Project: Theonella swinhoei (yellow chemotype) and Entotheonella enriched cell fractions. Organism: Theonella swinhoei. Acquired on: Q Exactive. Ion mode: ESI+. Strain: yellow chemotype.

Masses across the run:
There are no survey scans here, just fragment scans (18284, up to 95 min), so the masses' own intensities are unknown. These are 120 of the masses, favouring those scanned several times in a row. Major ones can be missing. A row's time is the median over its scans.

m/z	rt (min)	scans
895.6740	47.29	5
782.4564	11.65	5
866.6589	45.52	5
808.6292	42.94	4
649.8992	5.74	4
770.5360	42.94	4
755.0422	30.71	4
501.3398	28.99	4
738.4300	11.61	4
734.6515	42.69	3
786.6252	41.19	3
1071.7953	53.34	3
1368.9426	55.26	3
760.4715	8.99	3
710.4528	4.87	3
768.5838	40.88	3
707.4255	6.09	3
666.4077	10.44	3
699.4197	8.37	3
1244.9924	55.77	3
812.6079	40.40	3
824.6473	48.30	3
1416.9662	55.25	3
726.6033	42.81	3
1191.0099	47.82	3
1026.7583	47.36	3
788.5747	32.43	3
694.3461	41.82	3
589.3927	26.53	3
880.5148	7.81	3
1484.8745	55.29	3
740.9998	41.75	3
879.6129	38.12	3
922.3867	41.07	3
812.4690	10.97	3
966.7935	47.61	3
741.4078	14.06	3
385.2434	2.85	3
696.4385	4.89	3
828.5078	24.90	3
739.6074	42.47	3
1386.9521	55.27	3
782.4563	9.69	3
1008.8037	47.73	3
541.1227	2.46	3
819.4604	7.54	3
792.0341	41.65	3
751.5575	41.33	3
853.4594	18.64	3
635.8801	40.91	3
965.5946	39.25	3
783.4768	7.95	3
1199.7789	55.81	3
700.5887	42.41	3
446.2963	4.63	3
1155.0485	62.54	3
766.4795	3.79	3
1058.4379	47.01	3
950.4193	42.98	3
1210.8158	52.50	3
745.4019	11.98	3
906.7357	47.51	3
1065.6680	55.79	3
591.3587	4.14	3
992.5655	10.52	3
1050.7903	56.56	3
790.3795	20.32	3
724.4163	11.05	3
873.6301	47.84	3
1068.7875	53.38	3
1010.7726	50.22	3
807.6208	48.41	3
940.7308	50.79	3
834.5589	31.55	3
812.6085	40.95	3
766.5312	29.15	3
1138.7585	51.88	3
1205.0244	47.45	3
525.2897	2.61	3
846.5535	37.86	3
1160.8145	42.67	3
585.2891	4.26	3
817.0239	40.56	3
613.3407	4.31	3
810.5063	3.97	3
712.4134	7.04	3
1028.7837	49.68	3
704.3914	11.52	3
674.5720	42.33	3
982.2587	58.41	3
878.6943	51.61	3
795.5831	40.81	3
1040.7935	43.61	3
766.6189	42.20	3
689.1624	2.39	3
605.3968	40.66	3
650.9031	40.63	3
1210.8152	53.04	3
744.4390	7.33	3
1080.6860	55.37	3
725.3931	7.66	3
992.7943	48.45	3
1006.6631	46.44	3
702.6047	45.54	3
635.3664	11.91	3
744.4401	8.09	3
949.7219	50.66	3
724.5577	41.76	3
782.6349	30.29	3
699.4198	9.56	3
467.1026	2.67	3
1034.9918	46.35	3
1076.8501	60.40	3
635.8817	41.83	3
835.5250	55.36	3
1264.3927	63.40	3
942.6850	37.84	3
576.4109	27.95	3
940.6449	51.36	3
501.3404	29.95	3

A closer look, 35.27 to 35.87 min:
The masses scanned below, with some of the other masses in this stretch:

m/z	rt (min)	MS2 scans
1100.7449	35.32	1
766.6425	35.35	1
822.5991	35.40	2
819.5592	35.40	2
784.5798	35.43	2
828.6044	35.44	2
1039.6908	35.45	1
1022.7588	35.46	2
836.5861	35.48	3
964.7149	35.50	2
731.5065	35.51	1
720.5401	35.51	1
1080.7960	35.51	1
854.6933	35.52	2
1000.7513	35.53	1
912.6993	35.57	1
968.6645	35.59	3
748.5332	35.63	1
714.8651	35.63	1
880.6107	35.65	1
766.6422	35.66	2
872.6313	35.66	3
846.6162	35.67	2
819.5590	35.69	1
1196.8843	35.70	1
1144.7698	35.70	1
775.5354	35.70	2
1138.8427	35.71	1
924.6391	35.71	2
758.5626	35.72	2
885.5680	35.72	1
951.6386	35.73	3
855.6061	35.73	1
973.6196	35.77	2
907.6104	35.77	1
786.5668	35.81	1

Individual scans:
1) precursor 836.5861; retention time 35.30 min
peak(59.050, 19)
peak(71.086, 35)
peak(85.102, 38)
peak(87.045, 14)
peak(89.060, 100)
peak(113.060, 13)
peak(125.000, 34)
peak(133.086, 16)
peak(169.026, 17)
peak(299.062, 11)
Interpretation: Fragments with one fitting formula: 89.060 C4H9O2+, 87.045 C4H7O2+, 85.102 C6H13+, 71.086 C5H11+, 59.050 C3H7O+. Commonly read as 89.060 (polyethylene glycol unit), though other structures fit.

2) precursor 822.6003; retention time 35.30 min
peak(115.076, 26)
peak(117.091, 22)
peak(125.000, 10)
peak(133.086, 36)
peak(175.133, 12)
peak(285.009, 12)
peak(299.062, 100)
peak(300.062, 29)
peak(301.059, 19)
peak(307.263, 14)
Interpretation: A weak lead: PA 44:6, C47H81O8P, [M+NH4]+. Confidence 0.51.
Annotated peaks: m/z 115.076 C6H11O2+ | m/z 117.091 C6H13O2+ | m/z 125.000 C2H6O4P+ | m/z 175.133 C9H19O3+ | m/z 307.263 C20H35O2+

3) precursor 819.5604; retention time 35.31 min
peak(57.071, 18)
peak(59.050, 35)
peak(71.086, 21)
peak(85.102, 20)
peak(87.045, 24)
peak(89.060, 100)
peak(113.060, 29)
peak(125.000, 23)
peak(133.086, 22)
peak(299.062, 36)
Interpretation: Fragments with one fitting formula: 89.060 C4H9O2+, 87.045 C4H7O2+, 85.102 C6H13+, 71.086 C5H11+, 59.050 C3H7O+, 57.071 C4H9+. Commonly read as 89.060 (polyethylene glycol unit), though other structures fit.

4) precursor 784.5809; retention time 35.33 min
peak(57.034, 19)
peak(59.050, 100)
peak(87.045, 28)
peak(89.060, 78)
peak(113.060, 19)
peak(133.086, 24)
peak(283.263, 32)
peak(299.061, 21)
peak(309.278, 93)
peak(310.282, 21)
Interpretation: Fragments with one fitting formula: 89.060 C4H9O2+, 87.045 C4H7O2+, 59.050 C3H7O+, 57.034 C3H5O+. Commonly read as 89.060 (polyethylene glycol unit), though other structures fit.

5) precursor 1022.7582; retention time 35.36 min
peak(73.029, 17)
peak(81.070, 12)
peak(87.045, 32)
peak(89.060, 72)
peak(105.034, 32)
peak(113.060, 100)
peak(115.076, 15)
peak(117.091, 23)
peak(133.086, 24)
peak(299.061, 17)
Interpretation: Ion formula probably C51H108NO18+. The call may need more than this one scan. Confidence 0.59.
Annotated peaks: m/z 73.029 C3H5O2+ | m/z 81.070 C6H9+ | m/z 87.045 C4H7O2+ | m/z 89.060 C4H9O2+ | m/z 105.034 C7H5O+ | m/z 113.060 C6H9O2+ | m/z 115.076 C6H11O2+ | m/z 117.091 C6H13O2+

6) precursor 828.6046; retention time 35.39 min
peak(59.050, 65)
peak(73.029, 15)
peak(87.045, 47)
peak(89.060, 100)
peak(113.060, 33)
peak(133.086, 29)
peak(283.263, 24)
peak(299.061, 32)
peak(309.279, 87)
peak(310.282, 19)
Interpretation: Likely formula C42H82O14 ([M+NH4]+, ion C42H86NO14+). Confidence 0.74.
Annotated peaks: m/z 59.050 C3H7O+ | m/z 73.029 C3H5O2+ | m/z 87.045 C4H7O2+ | m/z 89.060 C4H9O2+ | m/z 113.060 C6H9O2+ | m/z 283.263 C18H35O2+ | m/z 309.279 C20H37O2+

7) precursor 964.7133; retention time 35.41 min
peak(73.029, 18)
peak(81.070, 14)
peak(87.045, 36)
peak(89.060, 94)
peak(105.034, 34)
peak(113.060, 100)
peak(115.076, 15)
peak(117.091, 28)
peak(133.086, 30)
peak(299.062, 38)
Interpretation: Fragments with one fitting formula: 89.060 C4H9O2+, 87.045 C4H7O2+, 73.029 C3H5O2+. Commonly read as 89.060 (polyethylene glycol unit), though other structures fit.

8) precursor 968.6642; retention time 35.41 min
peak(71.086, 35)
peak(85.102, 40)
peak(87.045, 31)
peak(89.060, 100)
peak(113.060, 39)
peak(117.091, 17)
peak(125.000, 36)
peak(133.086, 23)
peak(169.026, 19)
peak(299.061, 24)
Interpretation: Fragments with one fitting formula: 89.060 C4H9O2+, 87.045 C4H7O2+, 85.102 C6H13+, 71.086 C5H11+. Commonly read as 89.060 (polyethylene glycol unit), though other structures fit.

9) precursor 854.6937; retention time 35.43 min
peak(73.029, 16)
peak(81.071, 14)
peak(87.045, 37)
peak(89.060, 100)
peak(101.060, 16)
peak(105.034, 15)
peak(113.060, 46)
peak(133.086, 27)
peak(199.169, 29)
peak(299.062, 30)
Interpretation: Fragments with one fitting formula: 89.060 C4H9O2+, 87.045 C4H7O2+, 81.071 C6H9+, 73.029 C3H5O2+. Commonly read as 89.060 (polyethylene glycol unit), though other structures fit.

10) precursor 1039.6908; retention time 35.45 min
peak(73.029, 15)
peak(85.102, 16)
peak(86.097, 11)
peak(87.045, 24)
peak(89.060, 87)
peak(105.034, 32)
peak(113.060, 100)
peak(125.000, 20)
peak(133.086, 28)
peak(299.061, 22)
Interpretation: Fragments with one fitting formula: 89.060 C4H9O2+, 87.045 C4H7O2+, 86.097 C5H12N+, 85.102 C6H13+, 73.029 C3H5O2+. Commonly read as 89.060 (polyethylene glycol unit), though other structures fit.

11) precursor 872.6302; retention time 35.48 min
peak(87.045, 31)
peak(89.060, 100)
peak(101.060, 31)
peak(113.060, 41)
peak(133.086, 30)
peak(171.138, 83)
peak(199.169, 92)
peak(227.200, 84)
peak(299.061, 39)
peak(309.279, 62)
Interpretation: Ion formula probably C44H90NO15+. The call may need more than this one scan. Confidence 0.61.
Annotated peaks: m/z 87.045 C4H7O2+ | m/z 89.060 C4H9O2+ | m/z 101.060 C5H9O2+ | m/z 113.060 C6H9O2+ | m/z 171.138 C10H19O2+ | m/z 199.169 C12H23O2+ | m/z 227.200 C14H27O2+ | m/z 309.279 C20H37O2+
Possible structures for C44H86O15 [M+NH4]+ (probability): CCCCCCCCC=CCCCCCCCC(=O)OCCOCCOCCOCCOCCOCCOCCOCCOCCOCCOCCOCCOCCO (in silico): 0.11 | something else: 0.89

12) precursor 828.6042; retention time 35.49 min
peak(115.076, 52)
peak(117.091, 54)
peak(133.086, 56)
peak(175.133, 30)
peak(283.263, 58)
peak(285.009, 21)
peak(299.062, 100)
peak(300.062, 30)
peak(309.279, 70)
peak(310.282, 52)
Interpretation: Likely formula C42H82O14 ([M+NH4]+, ion C42H86NO14+). This scan alone may not settle the call. Confidence 0.70.
Annotated peaks: m/z 115.076 C6H11O2+ | m/z 117.091 C6H13O2+ | m/z 175.133 C9H19O3+ | m/z 283.263 C18H35O2+ | m/z 285.009 C7H9O12+ | m/z 309.279 C20H37O2+
Possible structures for C42H82O14 [M+NH4]+ (probability): CCCCCCCCC=CCCCCCCCC(=O)OCCOCCOCCOCCOCCOCCOCCOCCOCCOCCOCCOCCO: 0.25 | CCCCCCCCC=CCCCCCCCC(=O)C(O)COCCOCCOCCOCCOCCOCCOCCOCCOCCOCCOCCO: 0.06 | something else: 0.69

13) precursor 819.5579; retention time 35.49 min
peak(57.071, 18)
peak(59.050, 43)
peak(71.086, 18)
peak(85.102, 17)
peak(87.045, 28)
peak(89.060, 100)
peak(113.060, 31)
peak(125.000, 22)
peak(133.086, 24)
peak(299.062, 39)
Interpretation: Fragments with one fitting formula: 89.060 C4H9O2+, 87.045 C4H7O2+, 85.102 C6H13+, 71.086 C5H11+, 59.050 C3H7O+, 57.071 C4H9+. Commonly read as 89.060 (polyethylene glycol unit), though other structures fit.

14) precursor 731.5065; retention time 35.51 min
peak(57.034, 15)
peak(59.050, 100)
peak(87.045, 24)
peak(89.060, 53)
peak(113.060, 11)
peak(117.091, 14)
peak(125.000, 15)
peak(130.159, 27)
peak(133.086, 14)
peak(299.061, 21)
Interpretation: Fragments with one fitting formula: 130.159 C8H20N+, 89.060 C4H9O2+, 87.045 C4H7O2+, 59.050 C3H7O+, 57.034 C3H5O+. Commonly read as 89.060 (polyethylene glycol unit), though other structures fit.

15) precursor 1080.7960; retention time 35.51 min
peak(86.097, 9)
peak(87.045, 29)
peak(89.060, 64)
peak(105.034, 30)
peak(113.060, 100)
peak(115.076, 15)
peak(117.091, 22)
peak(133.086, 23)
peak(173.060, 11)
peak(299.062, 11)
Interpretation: Fragments with one fitting formula: 89.060 C4H9O2+, 87.045 C4H7O2+, 86.097 C5H12N+. Commonly read as 89.060 (polyethylene glycol unit), though other structures fit.

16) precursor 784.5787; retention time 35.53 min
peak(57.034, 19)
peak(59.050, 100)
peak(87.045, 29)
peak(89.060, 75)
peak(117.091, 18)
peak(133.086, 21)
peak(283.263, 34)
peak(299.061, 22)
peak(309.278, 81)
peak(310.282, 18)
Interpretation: Fragments with one fitting formula: 89.060 C4H9O2+, 87.045 C4H7O2+, 59.050 C3H7O+, 57.034 C3H5O+. Commonly read as 89.060 (polyethylene glycol unit), though other structures fit.

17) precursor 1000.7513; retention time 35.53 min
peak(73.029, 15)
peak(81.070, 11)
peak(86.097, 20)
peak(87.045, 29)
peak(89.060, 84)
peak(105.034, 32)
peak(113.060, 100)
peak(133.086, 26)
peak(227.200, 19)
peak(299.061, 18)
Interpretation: Fragments with one fitting formula: 89.060 C4H9O2+, 87.045 C4H7O2+, 86.097 C5H12N+, 81.070 C6H9+, 73.029 C3H5O2+. Commonly read as 89.060 (polyethylene glycol unit), 86.097 (leucine or isoleucine immonium), though other structures fit.

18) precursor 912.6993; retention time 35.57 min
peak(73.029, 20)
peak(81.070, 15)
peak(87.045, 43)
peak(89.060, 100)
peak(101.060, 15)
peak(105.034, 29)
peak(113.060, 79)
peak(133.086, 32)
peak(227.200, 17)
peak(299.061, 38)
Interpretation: Fragments with one fitting formula: 89.060 C4H9O2+, 87.045 C4H7O2+, 81.070 C6H9+, 73.029 C3H5O2+. Commonly read as 89.060 (polyethylene glycol unit), though other structures fit.

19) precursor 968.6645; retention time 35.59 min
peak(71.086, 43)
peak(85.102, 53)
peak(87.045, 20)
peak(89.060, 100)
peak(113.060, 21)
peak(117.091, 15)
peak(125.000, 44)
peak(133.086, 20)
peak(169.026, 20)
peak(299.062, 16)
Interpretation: Fragments with one fitting formula: 89.060 C4H9O2+, 87.045 C4H7O2+, 85.102 C6H13+, 71.086 C5H11+. Commonly read as 89.060 (polyethylene glycol unit), though other structures fit.

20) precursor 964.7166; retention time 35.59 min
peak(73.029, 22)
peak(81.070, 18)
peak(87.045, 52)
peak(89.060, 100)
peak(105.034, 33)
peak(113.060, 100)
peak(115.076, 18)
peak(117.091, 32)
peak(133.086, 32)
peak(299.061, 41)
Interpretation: Ion formula probably C48H102NO17+. The call may need more than this one scan. Confidence 0.60.
Annotated peaks: m/z 73.029 C3H5O2+ | m/z 81.070 C6H9+ | m/z 87.045 C4H7O2+ | m/z 89.060 C4H9O2+ | m/z 105.034 C7H5O+ | m/z 113.060 C6H9O2+ | m/z 115.076 C6H11O2+ | m/z 117.091 C6H13O2+
Possible structures for C48H98O17 [M+NH4]+ (probability): CCCCCCCCCCOCC(C)OCC(C)OCC(C)OCC(C)OCC(C)OCC(C)OCCOCCOCCOCCOCCOCCOCCOCCOCCOCCO (in silico): 0.10 | something else: 0.90

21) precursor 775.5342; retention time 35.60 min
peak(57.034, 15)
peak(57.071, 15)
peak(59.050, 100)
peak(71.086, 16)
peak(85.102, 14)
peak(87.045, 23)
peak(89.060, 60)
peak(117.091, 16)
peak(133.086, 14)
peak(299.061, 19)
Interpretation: Fragments with one fitting formula: 89.060 C4H9O2+, 87.045 C4H7O2+, 85.102 C6H13+, 71.086 C5H11+, 59.050 C3H7O+, 57.071 C4H9+, 57.034 C3H5O+. Commonly read as 89.060 (polyethylene glycol unit), though other structures fit.

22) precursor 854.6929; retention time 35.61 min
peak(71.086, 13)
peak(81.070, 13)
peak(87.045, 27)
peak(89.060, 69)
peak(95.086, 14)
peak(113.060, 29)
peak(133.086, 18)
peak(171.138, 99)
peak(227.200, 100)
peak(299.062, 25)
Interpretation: Fragments with one fitting formula: 89.060 C4H9O2+, 87.045 C4H7O2+, 81.070 C6H9+, 71.086 C5H11+. Commonly read as 89.060 (polyethylene glycol unit), though other structures fit.

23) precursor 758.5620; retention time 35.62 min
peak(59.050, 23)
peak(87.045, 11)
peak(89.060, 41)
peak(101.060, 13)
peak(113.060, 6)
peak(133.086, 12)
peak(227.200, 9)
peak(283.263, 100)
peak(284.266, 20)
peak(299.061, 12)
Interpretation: [M+NH4]+ of C38H76O13; a weak lead is CCCCCCCCCCCCCCCC(=O)OCCOCCOCCOCCOCCOCCOCCOCCOCCOCCOCCO or something close to it. Confidence 0.64.
Annotated peaks: m/z 59.050 C3H7O+ | m/z 87.045 C4H7O2+ | m/z 89.060 C4H9O2+ | m/z 101.060 C5H9O2+ | m/z 113.060 C6H9O2+ | m/z 227.200 C14H27O2+ | m/z 283.263 C18H35O2+

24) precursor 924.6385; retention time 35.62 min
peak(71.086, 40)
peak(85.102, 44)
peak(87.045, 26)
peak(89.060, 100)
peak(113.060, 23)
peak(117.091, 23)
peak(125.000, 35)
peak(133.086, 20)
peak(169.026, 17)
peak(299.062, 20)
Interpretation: [M+NH4]+ of C44H91O16P; a weak lead is CCCCCCCCCCOCCOCCOCCOCCOCCOCCOP(=O)(O)OCCOCCOCCOCCOCCOCCOCCCCCCCCCC or something close to it. Confidence 0.51.
Annotated peaks: m/z 71.086 C5H11+ | m/z 85.102 C6H13+ | m/z 87.045 C4H7O2+ | m/z 89.060 C4H9O2+ | m/z 113.060 C6H9O2+ | m/z 117.091 C6H13O2+ | m/z 125.000 C2H6O4P+ | m/z 169.026 C4H10O5P+
Possible structures for C44H91O16P [M+NH4]+ (probability): CCCCCCCCCCOCCOCCOCCOCCOCCOCCOP(=O)(O)OCCOCCOCCOCCOCCOCCOCCCCCCCCCC: 0.37 | something else: 0.63

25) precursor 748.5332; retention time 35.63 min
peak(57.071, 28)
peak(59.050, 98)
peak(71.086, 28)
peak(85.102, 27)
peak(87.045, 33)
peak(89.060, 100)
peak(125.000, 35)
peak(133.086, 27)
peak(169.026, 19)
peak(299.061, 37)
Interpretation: Fragments with one fitting formula: 89.060 C4H9O2+, 87.045 C4H7O2+, 85.102 C6H13+, 71.086 C5H11+, 59.050 C3H7O+, 57.071 C4H9+. Commonly read as 89.060 (polyethylene glycol unit), though other structures fit.

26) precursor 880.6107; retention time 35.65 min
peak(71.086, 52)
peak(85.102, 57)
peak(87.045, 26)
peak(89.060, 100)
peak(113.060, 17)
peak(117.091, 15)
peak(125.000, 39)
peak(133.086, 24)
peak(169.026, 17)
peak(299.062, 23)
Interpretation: Fragments with one fitting formula: 89.060 C4H9O2+, 87.045 C4H7O2+, 85.102 C6H13+, 71.086 C5H11+. Commonly read as 89.060 (polyethylene glycol unit), though other structures fit.

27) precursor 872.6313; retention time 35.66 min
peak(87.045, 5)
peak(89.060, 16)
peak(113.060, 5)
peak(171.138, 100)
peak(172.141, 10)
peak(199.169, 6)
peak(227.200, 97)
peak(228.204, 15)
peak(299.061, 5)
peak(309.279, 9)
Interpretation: Likely CCCCCCCCCCCC(=O)OCCOCCOCCOCCOCCOCCOCCOCCOCCOCCOCCOCCOC(=O)CCCCCCC or a close isomer (C44H86O15, [M+NH4]+). Confidence 0.74.
Annotated peaks: m/z 87.045 C4H7O2+ | m/z 89.060 C4H9O2+ | m/z 113.060 C6H9O2+ | m/z 171.138 C10H19O2+ | m/z 199.169 C12H23O2+ | m/z 227.200 C14H27O2+ | m/z 309.279 C20H37O2+

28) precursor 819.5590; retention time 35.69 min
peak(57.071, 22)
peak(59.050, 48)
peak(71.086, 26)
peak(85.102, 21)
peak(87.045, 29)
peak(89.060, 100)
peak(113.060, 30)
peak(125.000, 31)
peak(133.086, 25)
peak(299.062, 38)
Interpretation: Fragments with one fitting formula: 89.060 C4H9O2+, 87.045 C4H7O2+, 85.102 C6H13+, 71.086 C5H11+, 59.050 C3H7O+, 57.071 C4H9+. Commonly read as 89.060 (polyethylene glycol unit), though other structures fit.

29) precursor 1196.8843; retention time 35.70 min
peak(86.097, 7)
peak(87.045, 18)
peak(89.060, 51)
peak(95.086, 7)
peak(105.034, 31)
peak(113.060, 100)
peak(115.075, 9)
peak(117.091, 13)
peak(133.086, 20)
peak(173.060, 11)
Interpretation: Fragments with one fitting formula: 89.060 C4H9O2+, 87.045 C4H7O2+, 86.097 C5H12N+. Commonly read as 89.060 (polyethylene glycol unit), though other structures fit.

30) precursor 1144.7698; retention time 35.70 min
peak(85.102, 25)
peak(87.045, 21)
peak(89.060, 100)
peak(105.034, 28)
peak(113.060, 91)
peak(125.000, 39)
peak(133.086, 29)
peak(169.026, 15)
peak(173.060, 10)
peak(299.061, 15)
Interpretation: Fragments with one fitting formula: 89.060 C4H9O2+, 87.045 C4H7O2+, 85.102 C6H13+. Commonly read as 89.060 (polyethylene glycol unit), though other structures fit.

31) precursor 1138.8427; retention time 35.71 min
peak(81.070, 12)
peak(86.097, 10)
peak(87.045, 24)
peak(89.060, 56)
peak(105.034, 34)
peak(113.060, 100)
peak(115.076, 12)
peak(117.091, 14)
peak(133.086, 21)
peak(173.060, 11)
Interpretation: Fragments with one fitting formula: 89.060 C4H9O2+, 87.045 C4H7O2+, 86.097 C5H12N+, 81.070 C6H9+. Commonly read as 89.060 (polyethylene glycol unit), though other structures fit.

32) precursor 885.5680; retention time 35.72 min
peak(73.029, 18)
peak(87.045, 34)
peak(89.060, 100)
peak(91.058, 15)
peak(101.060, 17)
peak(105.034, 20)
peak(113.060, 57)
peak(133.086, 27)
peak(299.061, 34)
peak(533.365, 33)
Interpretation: Fragments with one fitting formula: 89.060 C4H9O2+, 87.045 C4H7O2+, 73.029 C3H5O2+. Commonly read as 89.060 (polyethylene glycol unit), though other structures fit.

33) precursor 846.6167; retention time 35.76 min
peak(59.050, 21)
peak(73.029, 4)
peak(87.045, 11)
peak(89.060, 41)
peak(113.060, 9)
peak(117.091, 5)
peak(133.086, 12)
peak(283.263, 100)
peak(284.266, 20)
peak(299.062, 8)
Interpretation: Likely CCCCCCCCCCCCCCCC(=O)OCCOCCOCCOCCOCCOCCOCCOCCOCCOCCOCCOCCOCCO or a close isomer (C42H84O15, [M+NH4]+). Confidence 0.71.
Annotated peaks: m/z 59.050 C3H7O+ | m/z 73.029 C3H5O2+ | m/z 87.045 C4H7O2+ | m/z 89.060 C4H9O2+ | m/z 113.060 C6H9O2+ | m/z 117.091 C6H13O2+ | m/z 283.263 C18H35O2+

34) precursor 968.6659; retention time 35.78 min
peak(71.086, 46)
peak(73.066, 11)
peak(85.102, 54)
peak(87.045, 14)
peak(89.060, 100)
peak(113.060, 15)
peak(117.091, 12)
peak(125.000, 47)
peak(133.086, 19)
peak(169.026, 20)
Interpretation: Fragments with one fitting formula: 89.060 C4H9O2+, 87.045 C4H7O2+, 85.102 C6H13+, 71.086 C5H11+. Commonly read as 89.060 (polyethylene glycol unit), though other structures fit.

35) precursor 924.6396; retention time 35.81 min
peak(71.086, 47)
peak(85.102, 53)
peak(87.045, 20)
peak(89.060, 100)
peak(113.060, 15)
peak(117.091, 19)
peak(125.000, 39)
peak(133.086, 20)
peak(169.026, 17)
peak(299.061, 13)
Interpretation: [M+NH4]+ of C44H91O16P; a weak lead is CCCCCCCCCCOCCOCCOCCOCCOCCOCCOP(=O)(O)OCCOCCOCCOCCOCCOCCOCCCCCCCCCC or something close to it. Confidence 0.51.
Annotated peaks: m/z 71.086 C5H11+ | m/z 85.102 C6H13+ | m/z 87.045 C4H7O2+ | m/z 89.060 C4H9O2+ | m/z 113.060 C6H9O2+ | m/z 117.091 C6H13O2+ | m/z 125.000 C2H6O4P+ | m/z 169.026 C4H10O5P+
Possible structures for C44H91O16P [M+NH4]+ (probability): CCCCCCCCCCOCCOCCOCCOCCOCCOCCOP(=O)(O)OCCOCCOCCOCCOCCOCCOCCCCCCCCCC: 0.37 | something else: 0.63

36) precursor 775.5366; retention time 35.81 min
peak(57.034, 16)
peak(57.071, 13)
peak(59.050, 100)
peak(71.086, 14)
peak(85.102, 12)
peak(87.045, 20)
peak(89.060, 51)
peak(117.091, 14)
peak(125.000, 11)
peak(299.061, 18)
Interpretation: Fragments with one fitting formula: 89.060 C4H9O2+, 87.045 C4H7O2+, 85.102 C6H13+, 71.086 C5H11+, 59.050 C3H7O+, 57.071 C4H9+, 57.034 C3H5O+. Commonly read as 89.060 (polyethylene glycol unit), though other structures fit.

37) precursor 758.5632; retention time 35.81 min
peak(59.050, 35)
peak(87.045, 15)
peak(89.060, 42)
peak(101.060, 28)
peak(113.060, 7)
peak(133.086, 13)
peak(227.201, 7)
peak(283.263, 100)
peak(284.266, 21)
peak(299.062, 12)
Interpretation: [M+NH4]+ of C38H76O13; a weak lead is CCCCCCCCCCCCCCCC(=O)OCCOCCOCCOCCOCCOCCOCCOCCOCCOCCOCCO or something close to it. Confidence 0.50.
Annotated peaks: m/z 59.050 C3H7O+ | m/z 87.045 C4H7O2+ | m/z 89.060 C4H9O2+ | m/z 101.060 C5H9O2+ | m/z 113.060 C6H9O2+ | m/z 227.201 C14H27O2+ | m/z 283.263 C18H35O2+
Possible structures for C38H76O13 [M+NH4]+ (probability): CCCCCCCCCCCCCCCC(=O)OCCOCCOCCOCCOCCOCCOCCOCCOCCOCCOCCO: 0.15 | something else: 0.85

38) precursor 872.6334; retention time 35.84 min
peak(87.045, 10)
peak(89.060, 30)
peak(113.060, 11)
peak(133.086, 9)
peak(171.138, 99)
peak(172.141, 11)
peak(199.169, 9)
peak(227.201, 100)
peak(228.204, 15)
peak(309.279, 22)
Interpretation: Likely CCCCCCCCCCCC(=O)OCCOCCOCCOCCOCCOCCOCCOCCOCCOCCOCCOCCOC(=O)CCCCCCC or a close isomer (C44H86O15, [M+NH4]+). Confidence 0.72.
Annotated peaks: m/z 87.045 C4H7O2+ | m/z 89.060 C4H9O2+ | m/z 113.060 C6H9O2+ | m/z 171.138 C10H19O2+ | m/z 199.169 C12H23O2+ | m/z 227.201 C14H27O2+ | m/z 309.279 C20H37O2+

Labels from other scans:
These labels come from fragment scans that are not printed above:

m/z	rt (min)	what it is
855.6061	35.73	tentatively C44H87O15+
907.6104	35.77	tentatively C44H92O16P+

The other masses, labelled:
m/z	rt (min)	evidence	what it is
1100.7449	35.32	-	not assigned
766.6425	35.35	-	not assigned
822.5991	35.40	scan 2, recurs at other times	tentatively PA 44:6, C47H81O8P [M+NH4]+ (perhaps background, or a peak's tail)
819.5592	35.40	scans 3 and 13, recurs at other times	not assigned (perhaps background, or a peak's tail)
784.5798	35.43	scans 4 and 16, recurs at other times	not assigned (perhaps background, or a peak's tail)
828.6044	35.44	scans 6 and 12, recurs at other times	probably C42H82O14 [M+NH4]+ (perhaps background, or a peak's tail)
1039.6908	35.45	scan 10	not assigned
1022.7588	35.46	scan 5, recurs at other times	tentatively C51H108NO18+ (perhaps background, or a peak's tail)
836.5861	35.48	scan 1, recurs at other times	not assigned (perhaps background, or a peak's tail)
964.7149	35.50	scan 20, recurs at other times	tentatively C48H102NO17+ (perhaps background, or a peak's tail)
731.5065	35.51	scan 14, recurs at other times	not assigned (perhaps background, or a peak's tail)
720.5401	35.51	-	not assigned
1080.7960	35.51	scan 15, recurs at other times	not assigned (perhaps background, or a peak's tail)
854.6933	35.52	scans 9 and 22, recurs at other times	not assigned (perhaps background, or a peak's tail)
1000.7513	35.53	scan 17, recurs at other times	not assigned (perhaps background, or a peak's tail)
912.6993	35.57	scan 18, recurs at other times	not assigned (perhaps background, or a peak's tail)
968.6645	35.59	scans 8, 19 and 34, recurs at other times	not assigned (perhaps background, or a peak's tail)
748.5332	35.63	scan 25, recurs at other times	not assigned (perhaps background, or a peak's tail)
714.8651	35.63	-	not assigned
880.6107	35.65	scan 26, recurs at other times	not assigned (perhaps background, or a peak's tail)
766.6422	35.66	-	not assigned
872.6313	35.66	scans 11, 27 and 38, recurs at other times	likely CCCCCCCCCCCC(=O)OCCOCCOCCOCCOCCOCCOCCOCCOCCOCCOCCOCCOC(=O)CCCCCCC or an isomer, C44H86O15 [M+NH4]+, usually a lab contaminant (perhaps background, or a peak's tail)
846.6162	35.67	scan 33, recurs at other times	likely CCCCCCCCCCCCCCCC(=O)OCCOCCOCCOCCOCCOCCOCCOCCOCCOCCOCCOCCOCCO or an isomer, C42H84O15 [M+NH4]+, usually a lab contaminant (perhaps background, or a peak's tail)
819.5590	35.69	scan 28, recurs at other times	not assigned (perhaps background, or a peak's tail)
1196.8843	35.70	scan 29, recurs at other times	not assigned (perhaps background, or a peak's tail)
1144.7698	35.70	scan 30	not assigned
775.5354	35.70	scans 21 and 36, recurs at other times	not assigned (perhaps background, or a peak's tail)
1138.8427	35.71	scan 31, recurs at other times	not assigned (perhaps background, or a peak's tail)
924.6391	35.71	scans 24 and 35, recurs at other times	tentatively CCCCCCCCCCOCCOCCOCCOCCOCCOCCOP(=O)(O)OCCOCCOCCOCCOCCOCCOCCCCCCCCCC or an isomer, C44H91O16P [M+NH4]+, usually a lab contaminant (perhaps background, or a peak's tail)
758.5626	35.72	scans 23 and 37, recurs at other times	tentatively CCCCCCCCCCCCCCCC(=O)OCCOCCOCCOCCOCCOCCOCCOCCOCCOCCOCCO or an isomer, C38H76O13 [M+NH4]+, usually a lab contaminant (perhaps background, or a peak's tail)
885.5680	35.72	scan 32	not assigned
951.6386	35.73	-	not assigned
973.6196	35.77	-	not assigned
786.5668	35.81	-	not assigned